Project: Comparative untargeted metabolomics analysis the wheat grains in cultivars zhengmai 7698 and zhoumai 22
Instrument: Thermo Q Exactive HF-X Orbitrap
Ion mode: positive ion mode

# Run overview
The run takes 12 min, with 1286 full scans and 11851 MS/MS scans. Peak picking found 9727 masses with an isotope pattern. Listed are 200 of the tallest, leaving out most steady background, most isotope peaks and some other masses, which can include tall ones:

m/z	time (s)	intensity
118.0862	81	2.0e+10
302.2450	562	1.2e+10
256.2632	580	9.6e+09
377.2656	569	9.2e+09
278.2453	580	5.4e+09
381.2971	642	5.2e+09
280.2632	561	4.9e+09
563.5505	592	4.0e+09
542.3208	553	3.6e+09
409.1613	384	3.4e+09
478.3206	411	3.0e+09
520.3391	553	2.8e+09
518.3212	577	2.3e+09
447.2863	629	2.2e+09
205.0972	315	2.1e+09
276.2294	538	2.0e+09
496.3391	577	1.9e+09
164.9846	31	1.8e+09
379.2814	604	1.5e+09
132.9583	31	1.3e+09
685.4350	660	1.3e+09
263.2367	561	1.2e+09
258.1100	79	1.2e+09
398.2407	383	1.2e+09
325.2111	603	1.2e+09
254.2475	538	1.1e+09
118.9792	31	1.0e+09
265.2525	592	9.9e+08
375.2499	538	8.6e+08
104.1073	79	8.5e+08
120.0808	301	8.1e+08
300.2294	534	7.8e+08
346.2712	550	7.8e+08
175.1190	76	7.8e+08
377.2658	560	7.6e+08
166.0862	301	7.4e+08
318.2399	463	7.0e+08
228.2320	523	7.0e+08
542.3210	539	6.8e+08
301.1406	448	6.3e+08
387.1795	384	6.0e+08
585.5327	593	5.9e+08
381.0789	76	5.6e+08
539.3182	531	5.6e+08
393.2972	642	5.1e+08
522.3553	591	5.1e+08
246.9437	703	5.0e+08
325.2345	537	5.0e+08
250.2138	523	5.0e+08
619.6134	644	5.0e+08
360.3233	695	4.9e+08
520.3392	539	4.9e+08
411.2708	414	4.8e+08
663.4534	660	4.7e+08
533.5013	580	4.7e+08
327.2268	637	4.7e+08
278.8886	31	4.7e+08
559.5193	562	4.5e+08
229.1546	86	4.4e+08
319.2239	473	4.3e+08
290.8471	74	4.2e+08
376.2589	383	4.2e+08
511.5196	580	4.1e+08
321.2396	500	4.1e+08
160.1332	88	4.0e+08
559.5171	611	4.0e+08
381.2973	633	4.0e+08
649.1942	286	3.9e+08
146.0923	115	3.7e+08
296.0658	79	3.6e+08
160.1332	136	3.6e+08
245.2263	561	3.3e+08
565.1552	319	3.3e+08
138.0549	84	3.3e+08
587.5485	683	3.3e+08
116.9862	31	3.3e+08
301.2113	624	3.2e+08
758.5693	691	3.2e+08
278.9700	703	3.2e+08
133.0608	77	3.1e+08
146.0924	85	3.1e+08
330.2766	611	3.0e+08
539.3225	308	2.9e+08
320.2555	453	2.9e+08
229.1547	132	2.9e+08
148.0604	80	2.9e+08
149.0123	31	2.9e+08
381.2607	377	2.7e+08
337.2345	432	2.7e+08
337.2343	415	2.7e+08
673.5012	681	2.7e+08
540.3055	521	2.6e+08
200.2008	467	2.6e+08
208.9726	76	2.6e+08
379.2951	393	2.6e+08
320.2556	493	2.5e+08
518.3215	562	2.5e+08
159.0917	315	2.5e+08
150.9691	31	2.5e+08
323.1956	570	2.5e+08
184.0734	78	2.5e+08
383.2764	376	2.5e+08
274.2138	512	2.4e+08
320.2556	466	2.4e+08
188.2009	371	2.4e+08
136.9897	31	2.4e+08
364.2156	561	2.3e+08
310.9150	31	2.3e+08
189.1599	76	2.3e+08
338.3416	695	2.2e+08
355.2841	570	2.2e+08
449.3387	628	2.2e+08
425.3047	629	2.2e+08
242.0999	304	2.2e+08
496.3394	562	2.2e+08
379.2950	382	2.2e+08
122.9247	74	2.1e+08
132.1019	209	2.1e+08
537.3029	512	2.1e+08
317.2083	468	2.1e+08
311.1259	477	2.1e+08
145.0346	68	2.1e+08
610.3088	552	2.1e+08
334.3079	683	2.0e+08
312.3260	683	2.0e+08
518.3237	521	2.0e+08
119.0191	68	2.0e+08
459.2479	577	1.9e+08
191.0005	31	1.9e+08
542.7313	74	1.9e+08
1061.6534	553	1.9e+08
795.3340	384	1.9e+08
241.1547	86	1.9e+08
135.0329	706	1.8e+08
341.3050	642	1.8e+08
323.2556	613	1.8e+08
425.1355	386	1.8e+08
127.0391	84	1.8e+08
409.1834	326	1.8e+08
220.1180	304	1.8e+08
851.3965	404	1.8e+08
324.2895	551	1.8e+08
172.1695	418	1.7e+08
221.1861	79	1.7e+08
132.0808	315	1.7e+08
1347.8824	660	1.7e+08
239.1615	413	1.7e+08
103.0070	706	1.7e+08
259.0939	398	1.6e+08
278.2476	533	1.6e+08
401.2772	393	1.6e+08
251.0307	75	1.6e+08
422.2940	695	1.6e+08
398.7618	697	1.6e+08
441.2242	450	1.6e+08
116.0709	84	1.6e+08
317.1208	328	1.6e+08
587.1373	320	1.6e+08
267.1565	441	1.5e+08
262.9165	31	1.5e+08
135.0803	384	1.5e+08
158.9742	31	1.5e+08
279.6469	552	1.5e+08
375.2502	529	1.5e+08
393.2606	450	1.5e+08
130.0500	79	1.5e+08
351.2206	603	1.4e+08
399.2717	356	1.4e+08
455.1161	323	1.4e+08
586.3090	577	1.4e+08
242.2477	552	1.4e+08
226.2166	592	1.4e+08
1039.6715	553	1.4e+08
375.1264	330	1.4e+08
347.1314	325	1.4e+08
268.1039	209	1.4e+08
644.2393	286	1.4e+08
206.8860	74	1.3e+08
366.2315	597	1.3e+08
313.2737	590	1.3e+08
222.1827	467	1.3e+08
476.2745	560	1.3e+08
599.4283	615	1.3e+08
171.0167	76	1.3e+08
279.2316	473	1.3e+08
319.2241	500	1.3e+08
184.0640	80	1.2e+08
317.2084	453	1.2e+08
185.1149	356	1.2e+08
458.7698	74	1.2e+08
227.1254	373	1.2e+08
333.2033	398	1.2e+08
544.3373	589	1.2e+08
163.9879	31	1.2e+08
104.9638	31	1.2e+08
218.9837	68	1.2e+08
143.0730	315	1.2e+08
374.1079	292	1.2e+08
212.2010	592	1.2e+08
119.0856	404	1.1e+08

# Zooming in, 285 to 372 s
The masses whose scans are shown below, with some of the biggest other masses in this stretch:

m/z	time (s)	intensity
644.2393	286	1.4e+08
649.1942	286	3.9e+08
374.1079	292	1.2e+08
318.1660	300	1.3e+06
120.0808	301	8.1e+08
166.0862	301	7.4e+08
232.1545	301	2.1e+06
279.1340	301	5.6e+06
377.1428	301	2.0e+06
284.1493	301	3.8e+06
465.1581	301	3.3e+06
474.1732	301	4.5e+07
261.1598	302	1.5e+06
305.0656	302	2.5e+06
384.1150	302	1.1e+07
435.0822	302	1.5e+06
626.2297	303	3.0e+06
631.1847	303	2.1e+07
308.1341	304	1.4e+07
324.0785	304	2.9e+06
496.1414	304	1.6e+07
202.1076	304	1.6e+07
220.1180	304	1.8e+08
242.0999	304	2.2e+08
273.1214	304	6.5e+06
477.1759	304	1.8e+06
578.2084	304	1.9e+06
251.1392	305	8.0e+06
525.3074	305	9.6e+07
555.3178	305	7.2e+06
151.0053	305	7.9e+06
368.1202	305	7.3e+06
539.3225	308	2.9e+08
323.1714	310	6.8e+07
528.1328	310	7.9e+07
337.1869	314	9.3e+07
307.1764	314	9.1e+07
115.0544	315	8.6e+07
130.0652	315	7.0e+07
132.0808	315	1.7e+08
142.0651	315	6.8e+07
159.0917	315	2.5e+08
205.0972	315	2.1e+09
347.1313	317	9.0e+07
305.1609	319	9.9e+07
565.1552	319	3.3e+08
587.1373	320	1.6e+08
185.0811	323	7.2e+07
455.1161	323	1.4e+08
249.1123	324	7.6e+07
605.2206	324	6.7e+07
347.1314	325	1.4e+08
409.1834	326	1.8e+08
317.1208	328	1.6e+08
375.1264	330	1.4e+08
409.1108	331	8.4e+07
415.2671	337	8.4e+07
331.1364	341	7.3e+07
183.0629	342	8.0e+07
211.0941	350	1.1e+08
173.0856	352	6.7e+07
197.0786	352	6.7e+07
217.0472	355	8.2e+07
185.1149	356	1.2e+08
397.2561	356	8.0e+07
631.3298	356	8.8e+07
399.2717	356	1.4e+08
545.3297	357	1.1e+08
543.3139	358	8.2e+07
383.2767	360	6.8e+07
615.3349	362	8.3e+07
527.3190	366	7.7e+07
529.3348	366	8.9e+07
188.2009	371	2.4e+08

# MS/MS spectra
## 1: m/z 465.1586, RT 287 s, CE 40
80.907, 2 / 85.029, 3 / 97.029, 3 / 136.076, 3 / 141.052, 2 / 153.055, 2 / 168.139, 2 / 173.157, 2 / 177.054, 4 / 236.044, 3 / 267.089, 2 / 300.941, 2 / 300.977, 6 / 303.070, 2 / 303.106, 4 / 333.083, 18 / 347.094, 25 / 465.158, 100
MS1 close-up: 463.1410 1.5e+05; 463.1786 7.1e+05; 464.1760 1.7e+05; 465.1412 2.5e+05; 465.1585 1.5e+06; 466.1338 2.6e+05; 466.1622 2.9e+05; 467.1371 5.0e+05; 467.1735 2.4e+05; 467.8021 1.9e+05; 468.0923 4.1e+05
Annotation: Ion C17H30NaO13+, likely [M+Na]+ of C17H30O13; structure open.

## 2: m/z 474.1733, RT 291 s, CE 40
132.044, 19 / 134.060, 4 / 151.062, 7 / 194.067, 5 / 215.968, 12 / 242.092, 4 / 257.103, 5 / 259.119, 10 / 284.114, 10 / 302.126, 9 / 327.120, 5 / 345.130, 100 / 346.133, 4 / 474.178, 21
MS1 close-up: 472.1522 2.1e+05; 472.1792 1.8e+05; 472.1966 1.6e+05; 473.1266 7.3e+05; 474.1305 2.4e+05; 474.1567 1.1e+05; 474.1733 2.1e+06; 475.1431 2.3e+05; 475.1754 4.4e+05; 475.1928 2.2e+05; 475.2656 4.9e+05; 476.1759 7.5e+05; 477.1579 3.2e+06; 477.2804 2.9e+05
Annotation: [M+H]+ of C20H23N7O7, probably Folinic acid, Nc1nc(=O)c2c([nH]1)NCC(CNc1ccc(C(=O)NC(CCC(=O)O)C(=O)O)cc1)N2C=O. Estimated probability 0.71.
Peak assignments:
- 132.044 C8H6NO+
- 134.060 C8H8NO+
- 151.062 C6H7N4O+
- 194.067 C7H8N5O2+ (piece *C1CNc2[nH]c(N)nc(=O)c2N1C=O)
- 242.092 C13H12N3O2+
- 302.126 C14H16N5O3+
- 345.130 C15H17N6O4+
- 474.178 precursor
Possible structures for C20H23N7O7 [M+H]+ (probability):
- 0.71 Folinic acid, Nc1nc(=O)c2c([nH]1)NCC(CNc1ccc(C(=O)NC(CCC(=O)O)C(=O)O)cc1)N2C=O
- 0.29 something else

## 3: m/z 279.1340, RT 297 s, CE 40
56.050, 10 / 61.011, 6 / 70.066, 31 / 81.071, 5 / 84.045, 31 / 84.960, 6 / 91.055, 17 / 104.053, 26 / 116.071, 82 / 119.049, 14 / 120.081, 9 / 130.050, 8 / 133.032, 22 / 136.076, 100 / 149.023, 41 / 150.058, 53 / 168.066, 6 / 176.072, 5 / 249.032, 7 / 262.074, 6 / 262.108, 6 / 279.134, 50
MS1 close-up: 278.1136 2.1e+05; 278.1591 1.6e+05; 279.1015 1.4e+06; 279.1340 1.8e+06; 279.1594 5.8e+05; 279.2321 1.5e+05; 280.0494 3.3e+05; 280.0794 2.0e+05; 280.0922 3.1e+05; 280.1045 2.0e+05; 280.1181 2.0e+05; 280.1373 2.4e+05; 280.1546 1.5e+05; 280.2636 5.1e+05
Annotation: tyrosyl-proline, NC(Cc1ccc(O)cc1)C(=O)N1CCCC1C(=O)O or a close isomer (C14H18N2O4, [M+H]+). Estimated probability 0.90.
Peak assignments:
- 56.050 C3H6N+
- 70.066 C4H8N+
- 81.071 C6H9+
- 84.045 C4H6NO+
- 91.055 C7H7+
- 116.071 C5H10NO2+
- 119.049 C8H7O+
- 120.081 C8H10N+
- 130.050 C5H8NO3+
- 136.076 C8H10NO+
- 149.023 C8H5O3+
- 168.066 C8H10NO3+
- 176.072 C10H10NO2+
- 262.108 C14H16NO4+
- 279.134 precursor

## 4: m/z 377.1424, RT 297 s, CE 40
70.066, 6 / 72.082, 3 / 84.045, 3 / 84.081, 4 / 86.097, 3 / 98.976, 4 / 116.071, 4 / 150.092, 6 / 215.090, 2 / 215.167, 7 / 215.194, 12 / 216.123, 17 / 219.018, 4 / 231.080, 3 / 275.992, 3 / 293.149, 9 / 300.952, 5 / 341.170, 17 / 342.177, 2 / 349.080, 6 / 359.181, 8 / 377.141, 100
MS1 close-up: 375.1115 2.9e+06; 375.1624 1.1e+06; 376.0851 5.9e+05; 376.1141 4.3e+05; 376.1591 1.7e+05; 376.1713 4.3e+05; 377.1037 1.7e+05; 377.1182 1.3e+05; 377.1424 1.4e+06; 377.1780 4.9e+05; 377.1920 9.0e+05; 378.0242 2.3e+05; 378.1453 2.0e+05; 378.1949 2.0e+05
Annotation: By mass alone: 150.092 C9H12NO+, 116.071 C5H10NO2+, 86.097 C5H12N+, 84.081 C5H10N+, 84.045 C4H6NO+, 72.082 C4H10N+, 70.066 C4H8N+. Possible markers: 86.097 (leucine or isoleucine immonium), 84.081 (lysine or pipecolate immonium), 84.045 (glutamate or glutamine fragment). The spectrum may be mixed.

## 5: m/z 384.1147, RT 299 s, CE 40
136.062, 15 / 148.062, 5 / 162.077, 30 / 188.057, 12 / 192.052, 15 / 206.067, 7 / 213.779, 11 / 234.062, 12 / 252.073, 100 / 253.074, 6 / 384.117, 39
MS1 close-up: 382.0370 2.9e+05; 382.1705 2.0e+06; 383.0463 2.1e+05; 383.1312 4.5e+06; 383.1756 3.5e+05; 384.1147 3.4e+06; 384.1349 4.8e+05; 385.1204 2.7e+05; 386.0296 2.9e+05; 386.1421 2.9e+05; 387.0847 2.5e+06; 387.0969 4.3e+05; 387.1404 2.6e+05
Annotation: [M+H]+ of S-N6-succinyladenosine (C14H17N5O8); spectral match. O1C(CO)C(O)C(O)C1n1cnc2c(NC(CC(=O)O)C(=O)O)ncnc21.
Peak assignments:
- 188.057 C8H6N5O+
- 192.052 C7H6N5O2+
- 252.073 C9H10N5O4+ (piece *n1cnc2c(NC(CC(=O)O)C(=O)O)ncnc21)
- 384.117 precursor

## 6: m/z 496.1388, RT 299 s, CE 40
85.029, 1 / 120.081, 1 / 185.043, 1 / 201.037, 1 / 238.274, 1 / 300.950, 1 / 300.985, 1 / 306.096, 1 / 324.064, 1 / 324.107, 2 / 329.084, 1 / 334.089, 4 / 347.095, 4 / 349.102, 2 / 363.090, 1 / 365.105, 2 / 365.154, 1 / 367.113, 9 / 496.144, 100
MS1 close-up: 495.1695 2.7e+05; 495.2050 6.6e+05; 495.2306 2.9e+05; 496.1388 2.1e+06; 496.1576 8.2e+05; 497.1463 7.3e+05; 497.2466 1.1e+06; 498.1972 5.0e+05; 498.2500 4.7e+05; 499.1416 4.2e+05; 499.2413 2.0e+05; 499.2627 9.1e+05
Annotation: By mass alone: 120.081 C8H10N+, 85.029 C4H5O2+. Formula candidates: C21H26N3O9S+, score 0.13.

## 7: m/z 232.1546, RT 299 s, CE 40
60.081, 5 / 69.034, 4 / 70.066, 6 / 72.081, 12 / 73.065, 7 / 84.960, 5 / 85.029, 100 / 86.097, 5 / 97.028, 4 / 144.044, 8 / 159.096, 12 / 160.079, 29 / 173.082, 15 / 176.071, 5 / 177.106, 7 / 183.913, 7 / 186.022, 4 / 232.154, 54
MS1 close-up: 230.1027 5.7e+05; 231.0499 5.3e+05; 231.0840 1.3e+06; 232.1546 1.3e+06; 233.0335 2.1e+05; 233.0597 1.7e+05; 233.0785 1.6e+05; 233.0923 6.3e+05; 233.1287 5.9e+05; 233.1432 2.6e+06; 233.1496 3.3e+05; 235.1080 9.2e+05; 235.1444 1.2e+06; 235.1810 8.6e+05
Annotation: Lipid: CAR 4:0 (C11H21NO4, [M+H]+).
Peak assignments:
- 60.081 C3H10N+
- 69.034 C4H5O+
- 70.066 C4H8N+
- 72.081 C4H10N+
- 73.065 C4H9O+
- 85.029 C4H5O2+
- 86.097 C5H12N+
- 97.028 C5H5O2+
- 173.082 C8H13O4+
- 232.154 precursor

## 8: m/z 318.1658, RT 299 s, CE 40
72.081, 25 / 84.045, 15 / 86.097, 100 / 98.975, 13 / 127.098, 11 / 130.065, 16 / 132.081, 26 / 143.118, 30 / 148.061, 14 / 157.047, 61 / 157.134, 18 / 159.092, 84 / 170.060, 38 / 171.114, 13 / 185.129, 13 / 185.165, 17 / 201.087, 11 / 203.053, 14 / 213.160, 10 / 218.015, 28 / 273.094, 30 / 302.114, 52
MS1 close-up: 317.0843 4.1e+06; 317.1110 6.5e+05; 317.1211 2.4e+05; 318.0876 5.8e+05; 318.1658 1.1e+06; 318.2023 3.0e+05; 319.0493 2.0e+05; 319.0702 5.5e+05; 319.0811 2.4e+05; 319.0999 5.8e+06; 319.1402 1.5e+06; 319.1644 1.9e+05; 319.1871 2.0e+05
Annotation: Ion C13H24N3O6+, likely [M+H]+ of C13H23N3O6; structure open. The call may need more than this one scan. Estimated probability 0.70.
Peak assignments:
- 72.081 C4H10N+
- 84.045 C4H6NO+
- 86.097 C5H12N+
- 130.065 C9H8N+
- 132.081 C9H10N+
- 143.118 C7H15N2O+
- 148.061 C5H10NO4+
- 157.134 C8H17N2O+
- 159.092 C10H11N2+
- 170.060 C11H8NO+
- 171.114 C8H15N2O2+
- 185.129 C9H17N2O2+
- 185.165 C10H21N2O+
- 201.087 C8H13N2O4+
- 203.053 C6H9N3O5+•
- 213.160 C11H21N2O2+

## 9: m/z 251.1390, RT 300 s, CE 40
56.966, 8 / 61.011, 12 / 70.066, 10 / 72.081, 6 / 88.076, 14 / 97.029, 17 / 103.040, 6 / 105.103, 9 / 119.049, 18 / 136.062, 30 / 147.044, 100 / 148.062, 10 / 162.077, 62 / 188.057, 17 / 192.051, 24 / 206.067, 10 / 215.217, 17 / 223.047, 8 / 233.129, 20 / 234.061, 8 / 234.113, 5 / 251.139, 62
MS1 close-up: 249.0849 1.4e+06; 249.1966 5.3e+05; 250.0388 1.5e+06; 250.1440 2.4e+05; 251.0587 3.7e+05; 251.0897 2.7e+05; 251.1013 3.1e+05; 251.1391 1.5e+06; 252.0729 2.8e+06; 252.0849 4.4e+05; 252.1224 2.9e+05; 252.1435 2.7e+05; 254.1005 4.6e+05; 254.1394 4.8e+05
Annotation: Ion C13H19N2O3+, likely [M+H]+ of C13H18N2O3; structure open. Estimated probability 0.78.
Peak assignments:
- 70.066 C4H8N+
- 72.081 C4H10N+
- 88.076 C4H10NO+
- 97.029 C5H5O2+
- 103.040 C4H7O3+
- 105.103 C4H13N2O+
- 119.049 C8H7O+
- 147.044 C9H7O2+
- 233.129 C13H17N2O2+
- 234.113 C13H16NO3+
- 251.139 precursor
Possible structures for C13H18N2O3 [M+H]+ (probability):
- 0.12 1-Coumaroyl-2-hydroxyputrescine, NCCC(O)CNC(=O)C=Cc1ccc(O)cc1
- 0.04 NCCCCN(O)C(=O)C=Cc1ccc(O)cc1
- 0.84 something else

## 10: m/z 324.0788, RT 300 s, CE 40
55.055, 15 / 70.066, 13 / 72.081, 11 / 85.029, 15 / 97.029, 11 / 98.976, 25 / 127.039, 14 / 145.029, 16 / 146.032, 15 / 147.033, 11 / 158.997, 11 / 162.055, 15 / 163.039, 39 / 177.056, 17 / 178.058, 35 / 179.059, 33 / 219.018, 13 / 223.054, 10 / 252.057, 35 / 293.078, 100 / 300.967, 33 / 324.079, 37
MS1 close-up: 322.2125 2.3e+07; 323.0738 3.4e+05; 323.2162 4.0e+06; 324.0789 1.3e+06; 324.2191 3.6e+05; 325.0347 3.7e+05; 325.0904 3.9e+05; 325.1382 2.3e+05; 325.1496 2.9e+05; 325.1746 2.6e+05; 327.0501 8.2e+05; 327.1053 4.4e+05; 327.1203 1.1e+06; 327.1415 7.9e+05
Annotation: By mass alone: 97.029 C5H5O2+, 85.029 C4H5O2+, 72.081 C4H10N+, 70.066 C4H8N+, 55.055 C4H7+.

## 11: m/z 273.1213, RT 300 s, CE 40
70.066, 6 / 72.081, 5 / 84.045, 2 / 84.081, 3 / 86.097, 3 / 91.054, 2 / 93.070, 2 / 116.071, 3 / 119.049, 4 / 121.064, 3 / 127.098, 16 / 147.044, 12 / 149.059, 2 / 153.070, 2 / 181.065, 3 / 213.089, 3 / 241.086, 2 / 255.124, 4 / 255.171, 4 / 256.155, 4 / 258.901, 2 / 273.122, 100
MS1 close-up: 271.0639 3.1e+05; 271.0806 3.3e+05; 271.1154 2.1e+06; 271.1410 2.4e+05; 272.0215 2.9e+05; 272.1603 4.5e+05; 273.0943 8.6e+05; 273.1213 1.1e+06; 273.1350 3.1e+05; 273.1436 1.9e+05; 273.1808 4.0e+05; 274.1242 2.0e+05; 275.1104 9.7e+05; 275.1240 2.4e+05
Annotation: Elutes with scan 9, and together they fit one molecule, C13H18N2O3, as [M+H]+ there and [M+Na]+ here. That would make the ion C13H18N2NaO3+.
Peak assignments:
- 70.066 C4H8N+
- 72.081 C4H10N+
- 84.045 C4H6NO+
- 84.081 C5H10N+
- 86.097 C5H12N+
- 91.054 C7H7+
- 93.070 C7H9+
- 116.071 C5H10NO2+
- 119.049 C8H7O+
- 121.064 C8H9O+
- 147.044 C9H7O2+
- 149.059 C9H9O2+
- 153.070 C12H9+
- 181.065 C13H9O+
- 213.089 C12H14NaO2+
- 273.122 precursor

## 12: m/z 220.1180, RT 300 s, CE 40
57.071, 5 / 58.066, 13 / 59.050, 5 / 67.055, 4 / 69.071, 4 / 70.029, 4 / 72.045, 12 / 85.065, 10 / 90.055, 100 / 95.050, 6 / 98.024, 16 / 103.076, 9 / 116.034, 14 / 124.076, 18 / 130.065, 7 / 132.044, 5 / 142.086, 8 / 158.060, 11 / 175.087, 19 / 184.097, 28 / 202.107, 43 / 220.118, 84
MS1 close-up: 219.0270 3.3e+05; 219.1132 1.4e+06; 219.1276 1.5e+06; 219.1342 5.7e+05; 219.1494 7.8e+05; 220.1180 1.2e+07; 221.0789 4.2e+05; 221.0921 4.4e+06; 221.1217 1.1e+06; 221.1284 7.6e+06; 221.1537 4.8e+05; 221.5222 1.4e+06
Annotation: [M+H]+ of pantothenic acid (C9H17NO5); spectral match. CC(C)(CO)C(O)C(=O)NCCC(=O)O.
Peak assignments:
- 57.071 C4H9+
- 59.050 C3H7O+
- 67.055 C5H7+
- 69.071 C5H9+
- 70.029 C3H4NO+
- 72.045 C3H6NO+
- 85.065 C5H9O+
- 90.055 C3H8NO2+
- 95.050 C6H7O+
- 98.024 C4H4NO2+
- 103.076 C5H11O2+ (piece *C(O)C(C)(C)CO)
- 116.034 C4H6NO3+ (piece *C(=O)NCCC(=O)O)
- 124.076 C7H10NO+
- 142.086 C7H12NO2+
- 184.097 C9H14NO3+
- 202.107 C9H16NO4+
- 220.118 precursor

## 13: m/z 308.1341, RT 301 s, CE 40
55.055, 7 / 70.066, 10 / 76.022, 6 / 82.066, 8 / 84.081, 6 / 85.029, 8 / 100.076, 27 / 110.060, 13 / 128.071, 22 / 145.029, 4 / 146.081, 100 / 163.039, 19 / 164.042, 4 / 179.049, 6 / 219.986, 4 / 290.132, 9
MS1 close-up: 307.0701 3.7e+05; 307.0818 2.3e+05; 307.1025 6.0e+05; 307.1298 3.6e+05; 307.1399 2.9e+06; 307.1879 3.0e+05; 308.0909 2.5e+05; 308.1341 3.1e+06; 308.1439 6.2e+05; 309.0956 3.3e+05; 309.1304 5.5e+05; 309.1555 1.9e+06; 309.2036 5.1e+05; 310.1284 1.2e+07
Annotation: Ion C12H22NO8+, likely [M+H]+ of C12H21NO8; structure open. Estimated probability 0.93.
Peak assignments:
- 55.055 C4H7+
- 70.066 C4H8N+
- 82.066 C5H8N+
- 84.081 C5H10N+
- 85.029 C4H5O2+
- 100.076 C5H10NO+
- 110.060 C6H8NO+
- 128.071 C6H10NO2+
- 145.029 C9H5O2+
- 146.081 C6H12NO3+
- 163.039 C9H7O3+

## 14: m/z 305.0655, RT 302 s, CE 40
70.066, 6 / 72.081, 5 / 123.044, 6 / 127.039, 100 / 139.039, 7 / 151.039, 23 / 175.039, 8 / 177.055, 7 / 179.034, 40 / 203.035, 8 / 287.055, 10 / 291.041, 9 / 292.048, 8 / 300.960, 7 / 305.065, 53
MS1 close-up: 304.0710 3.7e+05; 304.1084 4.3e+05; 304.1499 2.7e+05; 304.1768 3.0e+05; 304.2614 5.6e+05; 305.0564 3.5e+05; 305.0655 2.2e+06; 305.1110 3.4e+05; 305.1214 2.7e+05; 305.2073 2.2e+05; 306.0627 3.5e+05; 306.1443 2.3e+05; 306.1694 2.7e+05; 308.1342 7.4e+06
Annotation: Ion C15H13O7+, likely [M+H]+ of C15H12O7; structure open. Estimated probability 0.96.
Peak assignments:
- 123.044 C7H7O2+
- 127.039 C6H7O3+
- 139.039 C7H7O3+
- 151.039 C8H7O3+
- 175.039 C10H7O3+
- 177.055 C10H9O3+
- 179.034 C9H7O4+
- 203.035 C11H7O4+
- 287.055 C15H11O6+
- 305.065 precursor

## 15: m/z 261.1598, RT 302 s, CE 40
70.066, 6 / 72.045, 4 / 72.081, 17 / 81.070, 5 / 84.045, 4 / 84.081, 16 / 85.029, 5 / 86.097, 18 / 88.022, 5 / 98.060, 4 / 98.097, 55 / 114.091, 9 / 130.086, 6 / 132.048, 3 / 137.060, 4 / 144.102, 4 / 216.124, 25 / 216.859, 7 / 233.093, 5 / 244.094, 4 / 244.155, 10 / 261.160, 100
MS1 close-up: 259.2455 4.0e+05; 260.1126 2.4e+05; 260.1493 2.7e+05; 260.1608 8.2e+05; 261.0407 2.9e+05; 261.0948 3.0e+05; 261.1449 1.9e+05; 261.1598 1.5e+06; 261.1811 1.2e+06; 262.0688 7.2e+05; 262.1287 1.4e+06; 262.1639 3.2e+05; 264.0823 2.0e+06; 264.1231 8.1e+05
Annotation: The ion is C15H21N2O2+. Estimated probability 0.93.
Peak assignments:
- 70.066 C4H8N+
- 72.045 C3H6NO+
- 72.081 C4H10N+
- 81.070 C6H9+
- 84.045 C4H6NO+
- 84.081 C5H10N+
- 85.029 C4H5O2+
- 86.097 C5H12N+
- 98.060 C5H8NO+
- 98.097 C6H12N+
- 114.091 C6H12NO+
- 130.086 C6H12NO2+
- 137.060 C8H9O2+
- 144.102 C7H14NO2+
- 261.160 precursor

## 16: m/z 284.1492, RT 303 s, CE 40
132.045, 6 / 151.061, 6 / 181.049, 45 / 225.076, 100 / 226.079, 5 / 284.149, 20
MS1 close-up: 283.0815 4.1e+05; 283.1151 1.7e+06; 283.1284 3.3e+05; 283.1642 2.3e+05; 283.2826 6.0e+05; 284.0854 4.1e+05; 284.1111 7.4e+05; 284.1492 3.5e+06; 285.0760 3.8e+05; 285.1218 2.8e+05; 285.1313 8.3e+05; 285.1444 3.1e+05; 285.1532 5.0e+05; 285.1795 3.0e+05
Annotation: Ion C14H22NO5+, likely [M]+ of C14H22NO5; structure open. Estimated probability 0.97.
Peak assignments:
- 132.045 C8H6NO+
- 151.061 C5H11O5+
- 181.049 C9H9O4+
- 225.076 C11H13O5+
- 284.149 precursor
Possible structures for C14H22NO5 [M]+ (probability):
- 0.15 COc1cc(C(=O)OCC[N+](C)(C)C)cc(OC)c1O (in silico)
- 0.85 something else

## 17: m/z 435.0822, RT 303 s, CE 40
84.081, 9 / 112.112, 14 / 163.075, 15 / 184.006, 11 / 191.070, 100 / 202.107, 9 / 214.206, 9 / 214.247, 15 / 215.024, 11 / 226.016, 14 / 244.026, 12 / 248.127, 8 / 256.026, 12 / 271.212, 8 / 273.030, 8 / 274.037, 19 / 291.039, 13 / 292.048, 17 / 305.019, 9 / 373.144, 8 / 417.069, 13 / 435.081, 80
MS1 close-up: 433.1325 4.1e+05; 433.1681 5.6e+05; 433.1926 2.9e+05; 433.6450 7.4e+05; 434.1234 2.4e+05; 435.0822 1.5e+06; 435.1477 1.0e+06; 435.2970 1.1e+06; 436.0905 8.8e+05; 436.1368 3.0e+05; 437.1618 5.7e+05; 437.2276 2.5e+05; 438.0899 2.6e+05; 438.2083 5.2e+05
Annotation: By mass alone: 112.112 C7H14N+, 84.081 C5H10N+. The spectrum may be mixed.

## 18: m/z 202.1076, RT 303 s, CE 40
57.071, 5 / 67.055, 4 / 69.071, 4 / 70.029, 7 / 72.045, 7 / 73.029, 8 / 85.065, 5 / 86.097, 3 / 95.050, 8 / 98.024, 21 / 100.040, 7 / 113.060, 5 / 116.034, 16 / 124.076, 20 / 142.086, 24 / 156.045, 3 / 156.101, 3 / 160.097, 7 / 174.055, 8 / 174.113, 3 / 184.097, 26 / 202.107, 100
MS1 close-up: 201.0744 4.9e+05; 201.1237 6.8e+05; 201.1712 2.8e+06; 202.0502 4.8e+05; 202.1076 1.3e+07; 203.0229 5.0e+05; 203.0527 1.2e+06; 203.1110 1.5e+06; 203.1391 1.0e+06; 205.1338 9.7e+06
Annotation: Elutes with scan 12, and the two masses fit one molecule, C9H17NO5, as [M+H]+ there and [M+H-H2O]+ here. That would make the ion C9H16NO4+.
Peak assignments:
- 57.071 C4H9+
- 67.055 C5H7+
- 69.071 C5H9+
- 70.029 C3H4NO+
- 72.045 C3H6NO+
- 73.029 C3H5O2+
- 85.065 C5H9O+
- 86.097 C5H12N+
- 95.050 C6H7O+
- 98.024 C4H4NO2+
- 100.040 C4H6NO2+
- 113.060 C6H9O2+
- 116.034 C4H6NO3+
- 124.076 C7H10NO+
- 142.086 C7H12NO2+
- 156.101 C8H14NO2+
- 160.097 C7H14NO3+
- 174.113 C8H16NO3+
- 184.097 C9H14NO3+
- 202.107 precursor

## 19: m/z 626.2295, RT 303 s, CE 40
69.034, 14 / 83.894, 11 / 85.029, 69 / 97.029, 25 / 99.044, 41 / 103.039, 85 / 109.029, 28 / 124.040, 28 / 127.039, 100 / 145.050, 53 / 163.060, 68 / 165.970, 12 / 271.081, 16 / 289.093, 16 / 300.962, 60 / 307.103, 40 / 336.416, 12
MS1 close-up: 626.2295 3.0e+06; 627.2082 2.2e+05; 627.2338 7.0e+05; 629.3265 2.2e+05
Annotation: The ion is C25H40NO17+. Estimated probability 1.00.
Peak assignments:
- 69.034 C4H5O+
- 85.029 C4H5O2+
- 97.029 C5H5O2+
- 99.044 C5H7O2+
- 103.039 C4H7O3+
- 109.029 C6H5O2+
- 127.039 C6H7O3+
- 145.050 C6H9O4+
- 163.060 C6H11O5+
- 271.081 C12H15O7+
- 289.093 C12H17O8+
- 307.103 C12H19O9+

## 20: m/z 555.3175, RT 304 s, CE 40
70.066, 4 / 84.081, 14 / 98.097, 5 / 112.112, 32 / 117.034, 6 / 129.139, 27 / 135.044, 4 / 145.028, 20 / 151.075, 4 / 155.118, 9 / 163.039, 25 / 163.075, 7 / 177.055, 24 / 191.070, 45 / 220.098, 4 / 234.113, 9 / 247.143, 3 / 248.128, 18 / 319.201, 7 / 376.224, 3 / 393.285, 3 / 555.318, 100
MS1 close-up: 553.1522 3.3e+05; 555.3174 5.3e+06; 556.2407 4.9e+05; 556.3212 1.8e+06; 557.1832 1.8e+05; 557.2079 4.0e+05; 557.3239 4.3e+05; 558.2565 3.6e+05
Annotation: Ion C30H43N4O6+, likely [M+H]+ of C30H42N4O6; structure open. Estimated probability 0.98.
Peak assignments:
- 70.066 C4H8N+
- 84.081 C5H10N+
- 98.097 C6H12N+
- 112.112 C7H14N+
- 117.034 C8H5O+
- 129.139 C7H17N2+
- 135.044 C8H7O2+
- 145.028 C9H5O2+
- 151.075 C9H11O2+
- 155.118 C8H15N2O+
- 163.039 C9H7O3+
- 163.075 C10H11O2+
- 177.055 C10H9O3+
- 191.070 C11H11O3+
- 220.098 C12H14NO3+
- 234.113 C13H16NO3+
- 248.128 C14H18NO3+
- 376.224 C20H30N3O4+
- 555.318 precursor

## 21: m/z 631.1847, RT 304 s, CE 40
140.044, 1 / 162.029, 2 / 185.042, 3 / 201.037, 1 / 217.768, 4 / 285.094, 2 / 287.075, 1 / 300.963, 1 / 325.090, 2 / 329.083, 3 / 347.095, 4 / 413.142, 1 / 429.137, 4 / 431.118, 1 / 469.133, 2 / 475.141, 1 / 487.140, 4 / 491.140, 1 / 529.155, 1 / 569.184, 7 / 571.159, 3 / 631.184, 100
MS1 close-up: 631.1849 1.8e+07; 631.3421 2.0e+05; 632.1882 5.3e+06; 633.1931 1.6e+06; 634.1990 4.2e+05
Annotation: Ion C25H36NaO17+, likely [M+Na]+ of C25H36O17; structure open. Estimated probability 0.96.
Peak assignments:
- 162.029 C7H7NaO3+•
- 185.042 C6H10NaO5+
- 201.037 C6H10NaO6+
- 287.075 C10H16NaO8+
- 325.090 C13H18NaO8+
- 329.083 C21H13O4+
- 347.095 C12H20NaO10+
- 413.142 C17H26NaO10+
- 429.137 C17H26NaO11+
- 431.118 C16H24NaO12+
- 469.133 C19H26NaO12+
- 569.184 C24H34NaO14+
- 631.184 precursor

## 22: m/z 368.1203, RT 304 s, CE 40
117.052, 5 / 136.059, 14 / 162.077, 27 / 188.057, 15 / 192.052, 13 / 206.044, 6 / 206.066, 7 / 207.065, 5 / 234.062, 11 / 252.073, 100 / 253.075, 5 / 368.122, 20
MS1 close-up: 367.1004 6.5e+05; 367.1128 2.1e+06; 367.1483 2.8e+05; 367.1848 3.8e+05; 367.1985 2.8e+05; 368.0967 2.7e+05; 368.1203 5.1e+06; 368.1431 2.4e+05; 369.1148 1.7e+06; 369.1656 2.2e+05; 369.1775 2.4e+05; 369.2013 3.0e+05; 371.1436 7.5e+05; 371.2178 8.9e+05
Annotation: Ion C14H18N5O7+, likely [M+H]+ of C14H17N5O7; structure open. Estimated probability 0.98.
Peak assignments:
- 188.057 C8H6N5O+
- 206.066 C7H12NO6+
- 207.065 C11H11O4+
- 252.073 C9H10N5O4+
- 368.122 precursor
Possible structures for C14H17N5O7 [M+H]+ (probability):
- 0.21 O=C(O)CC(Nc1ncnc2c1ncn2C1CC(O)C(CO)O1)C(=O)O (in silico)
- 0.79 something else

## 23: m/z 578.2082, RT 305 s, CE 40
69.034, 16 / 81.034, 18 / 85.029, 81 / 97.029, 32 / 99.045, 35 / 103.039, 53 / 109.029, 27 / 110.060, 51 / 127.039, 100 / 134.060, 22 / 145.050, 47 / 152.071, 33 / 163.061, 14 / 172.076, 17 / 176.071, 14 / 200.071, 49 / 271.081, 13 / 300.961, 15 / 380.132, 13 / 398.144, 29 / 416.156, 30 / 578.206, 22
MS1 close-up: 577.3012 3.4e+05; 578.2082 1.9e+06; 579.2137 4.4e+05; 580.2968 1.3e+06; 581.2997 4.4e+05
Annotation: The ion is C24H36NO15+. Estimated probability 0.99.
Peak assignments:
- 69.034 C4H5O+
- 81.034 C5H5O+
- 85.029 C4H5O2+
- 97.029 C5H5O2+
- 99.045 C5H7O2+
- 103.039 C4H7O3+
- 109.029 C6H5O2+
- 110.060 C6H8NO+
- 127.039 C6H7O3+
- 134.060 C8H8NO+
- 145.050 C6H9O4+
- 152.071 C8H10NO2+
- 163.061 C6H11O5+
- 172.076 C11H10NO+
- 176.071 C10H10NO2+
- 200.071 C12H10NO2+
- 380.132 C15H24O11+•
- 398.144 C18H24NO9+
- 416.156 C18H26NO10+
- 578.206 precursor

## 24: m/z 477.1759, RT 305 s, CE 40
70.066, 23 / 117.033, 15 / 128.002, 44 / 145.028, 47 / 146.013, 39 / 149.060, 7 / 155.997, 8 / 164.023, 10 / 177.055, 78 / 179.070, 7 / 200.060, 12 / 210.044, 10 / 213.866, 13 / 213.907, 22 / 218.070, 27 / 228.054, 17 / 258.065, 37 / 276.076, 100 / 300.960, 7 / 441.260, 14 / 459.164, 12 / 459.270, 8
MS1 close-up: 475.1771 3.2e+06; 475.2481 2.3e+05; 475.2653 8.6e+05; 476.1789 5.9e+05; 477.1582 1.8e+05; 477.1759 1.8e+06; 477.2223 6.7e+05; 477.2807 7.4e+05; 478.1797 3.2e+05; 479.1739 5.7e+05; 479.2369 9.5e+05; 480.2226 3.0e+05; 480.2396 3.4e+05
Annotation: By mass alone: 70.066 C4H8N+. Possible markers: 70.066 (proline immonium).

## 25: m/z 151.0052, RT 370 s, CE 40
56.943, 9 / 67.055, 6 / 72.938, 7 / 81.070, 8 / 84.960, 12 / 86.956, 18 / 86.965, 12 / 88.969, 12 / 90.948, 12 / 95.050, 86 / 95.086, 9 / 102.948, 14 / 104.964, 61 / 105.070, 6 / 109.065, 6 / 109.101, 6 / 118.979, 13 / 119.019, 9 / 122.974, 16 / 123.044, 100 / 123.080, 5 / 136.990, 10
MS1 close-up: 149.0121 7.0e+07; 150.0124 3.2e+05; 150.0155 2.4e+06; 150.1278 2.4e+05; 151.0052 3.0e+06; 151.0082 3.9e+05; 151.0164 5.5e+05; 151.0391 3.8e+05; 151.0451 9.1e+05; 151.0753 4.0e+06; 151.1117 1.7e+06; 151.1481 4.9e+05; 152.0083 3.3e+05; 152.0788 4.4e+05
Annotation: Neutral losses: C2H6O to 104.964. The spectrum may be mixed.

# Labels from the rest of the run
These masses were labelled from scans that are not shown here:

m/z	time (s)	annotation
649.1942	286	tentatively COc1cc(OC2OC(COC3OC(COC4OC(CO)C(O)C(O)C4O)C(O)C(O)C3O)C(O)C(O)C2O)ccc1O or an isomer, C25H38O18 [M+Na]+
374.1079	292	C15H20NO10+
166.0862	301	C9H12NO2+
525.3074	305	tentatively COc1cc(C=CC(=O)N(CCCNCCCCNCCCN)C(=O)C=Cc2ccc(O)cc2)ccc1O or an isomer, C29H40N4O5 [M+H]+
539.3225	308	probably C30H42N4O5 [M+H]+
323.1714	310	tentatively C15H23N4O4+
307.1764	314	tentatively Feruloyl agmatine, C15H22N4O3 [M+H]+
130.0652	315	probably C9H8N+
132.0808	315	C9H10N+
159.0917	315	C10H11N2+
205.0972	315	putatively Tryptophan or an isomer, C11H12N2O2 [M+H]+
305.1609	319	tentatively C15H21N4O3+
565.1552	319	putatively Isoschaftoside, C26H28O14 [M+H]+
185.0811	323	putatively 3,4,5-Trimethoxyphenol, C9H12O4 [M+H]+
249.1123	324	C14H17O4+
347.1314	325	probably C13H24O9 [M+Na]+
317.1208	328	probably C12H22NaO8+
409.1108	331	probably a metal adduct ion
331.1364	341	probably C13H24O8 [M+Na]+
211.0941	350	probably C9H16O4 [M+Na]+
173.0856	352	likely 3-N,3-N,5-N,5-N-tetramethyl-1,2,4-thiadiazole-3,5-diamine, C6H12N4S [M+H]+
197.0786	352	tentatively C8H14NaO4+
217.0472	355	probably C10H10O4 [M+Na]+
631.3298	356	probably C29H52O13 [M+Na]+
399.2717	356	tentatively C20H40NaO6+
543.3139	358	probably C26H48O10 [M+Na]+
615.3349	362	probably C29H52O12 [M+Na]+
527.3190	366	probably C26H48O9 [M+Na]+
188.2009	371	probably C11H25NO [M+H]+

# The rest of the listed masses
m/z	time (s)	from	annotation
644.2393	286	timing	probably [M+NH4]+ of the molecule that gives 649.1942 (C25H38O18)
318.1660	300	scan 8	probably C13H23N3O6 [M+H]+
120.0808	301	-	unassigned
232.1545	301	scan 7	CAR 4:0, C11H21NO4 [M+H]+
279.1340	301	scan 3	tyrosyl-proline or an isomer, C14H18N2O4 [M+H]+
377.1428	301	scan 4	unassigned
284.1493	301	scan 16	probably C14H22NO5 [M]+
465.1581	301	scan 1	probably C17H30O13 [M+Na]+
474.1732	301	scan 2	likely Folinic acid, C20H23N7O7 [M+H]+
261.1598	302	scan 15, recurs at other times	C15H21N2O2+ (perhaps background, or a peak's tail)
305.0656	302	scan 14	probably C15H12O7 [M+H]+
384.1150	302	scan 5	putatively S-N6-succinyladenosine, C14H17N5O8 [M+H]+
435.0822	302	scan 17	unassigned
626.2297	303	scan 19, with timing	probably [M+NH4]+ of the molecule that gives 631.1847 (C25H36O17)
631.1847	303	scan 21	probably C25H36O17 [M+Na]+
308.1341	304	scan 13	probably C12H21NO8 [M+H]+
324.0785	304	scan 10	unassigned
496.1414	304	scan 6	unassigned
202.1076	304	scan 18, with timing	probably [M+H-H2O]+ of the molecule that gives 220.1180 (putatively pantothenic acid)
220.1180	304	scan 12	putatively pantothenic acid, C9H17NO5 [M+H]+
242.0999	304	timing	probably [M+Na]+ of the molecule that gives 220.1180 (putatively pantothenic acid)
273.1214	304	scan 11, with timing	probably [M+Na]+ of the molecule that gives 251.1392 (C13H18N2O3)
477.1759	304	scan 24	unassigned
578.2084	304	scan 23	C24H36NO15+
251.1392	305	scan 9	probably C13H18N2O3 [M+H]+
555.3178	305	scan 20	probably C30H42N4O6 [M+H]+
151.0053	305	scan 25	unassigned
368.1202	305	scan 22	probably C14H17N5O7 [M+H]+
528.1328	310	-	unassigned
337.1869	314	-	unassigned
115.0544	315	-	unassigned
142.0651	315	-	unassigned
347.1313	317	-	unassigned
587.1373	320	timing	probably [M+Na]+ of the molecule that gives 565.1552 (putatively Isoschaftoside)
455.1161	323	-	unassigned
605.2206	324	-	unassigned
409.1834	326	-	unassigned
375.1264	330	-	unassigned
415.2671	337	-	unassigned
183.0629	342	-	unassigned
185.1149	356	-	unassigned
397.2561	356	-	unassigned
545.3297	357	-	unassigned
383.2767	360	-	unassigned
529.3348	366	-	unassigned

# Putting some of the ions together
- At 286 s, 2 masses probably come from one molecule, tentatively COc1cc(OC2OC(COC3OC(COC4OC(CO)C(O)C(O)C4O)C(O)C(O)C3O)C(O)C(O)C2O)ccc1O or an isomer (C25H38O18): 649.1942 [M+Na]+ and 644.2393 [M+NH4]+.
- At 303 s, 2 masses probably come from one molecule, C25H36O17: 631.1847 [M+Na]+ and 626.2297 [M+NH4]+.
- At 304 s, 3 masses probably come from one molecule, putatively pantothenic acid (C9H17NO5): 220.1180 [M+H]+, 242.0999 [M+Na]+ and 202.1076 [M+H-H2O]+.
- At 305 s, 2 masses probably come from one molecule, C13H18N2O3: 251.1392 [M+H]+ and 273.1214 [M+Na]+.
- At 319 s, 2 masses probably come from one molecule, putatively Isoschaftoside (C26H28O14): 565.1552 [M+H]+ and 587.1373 [M+Na]+.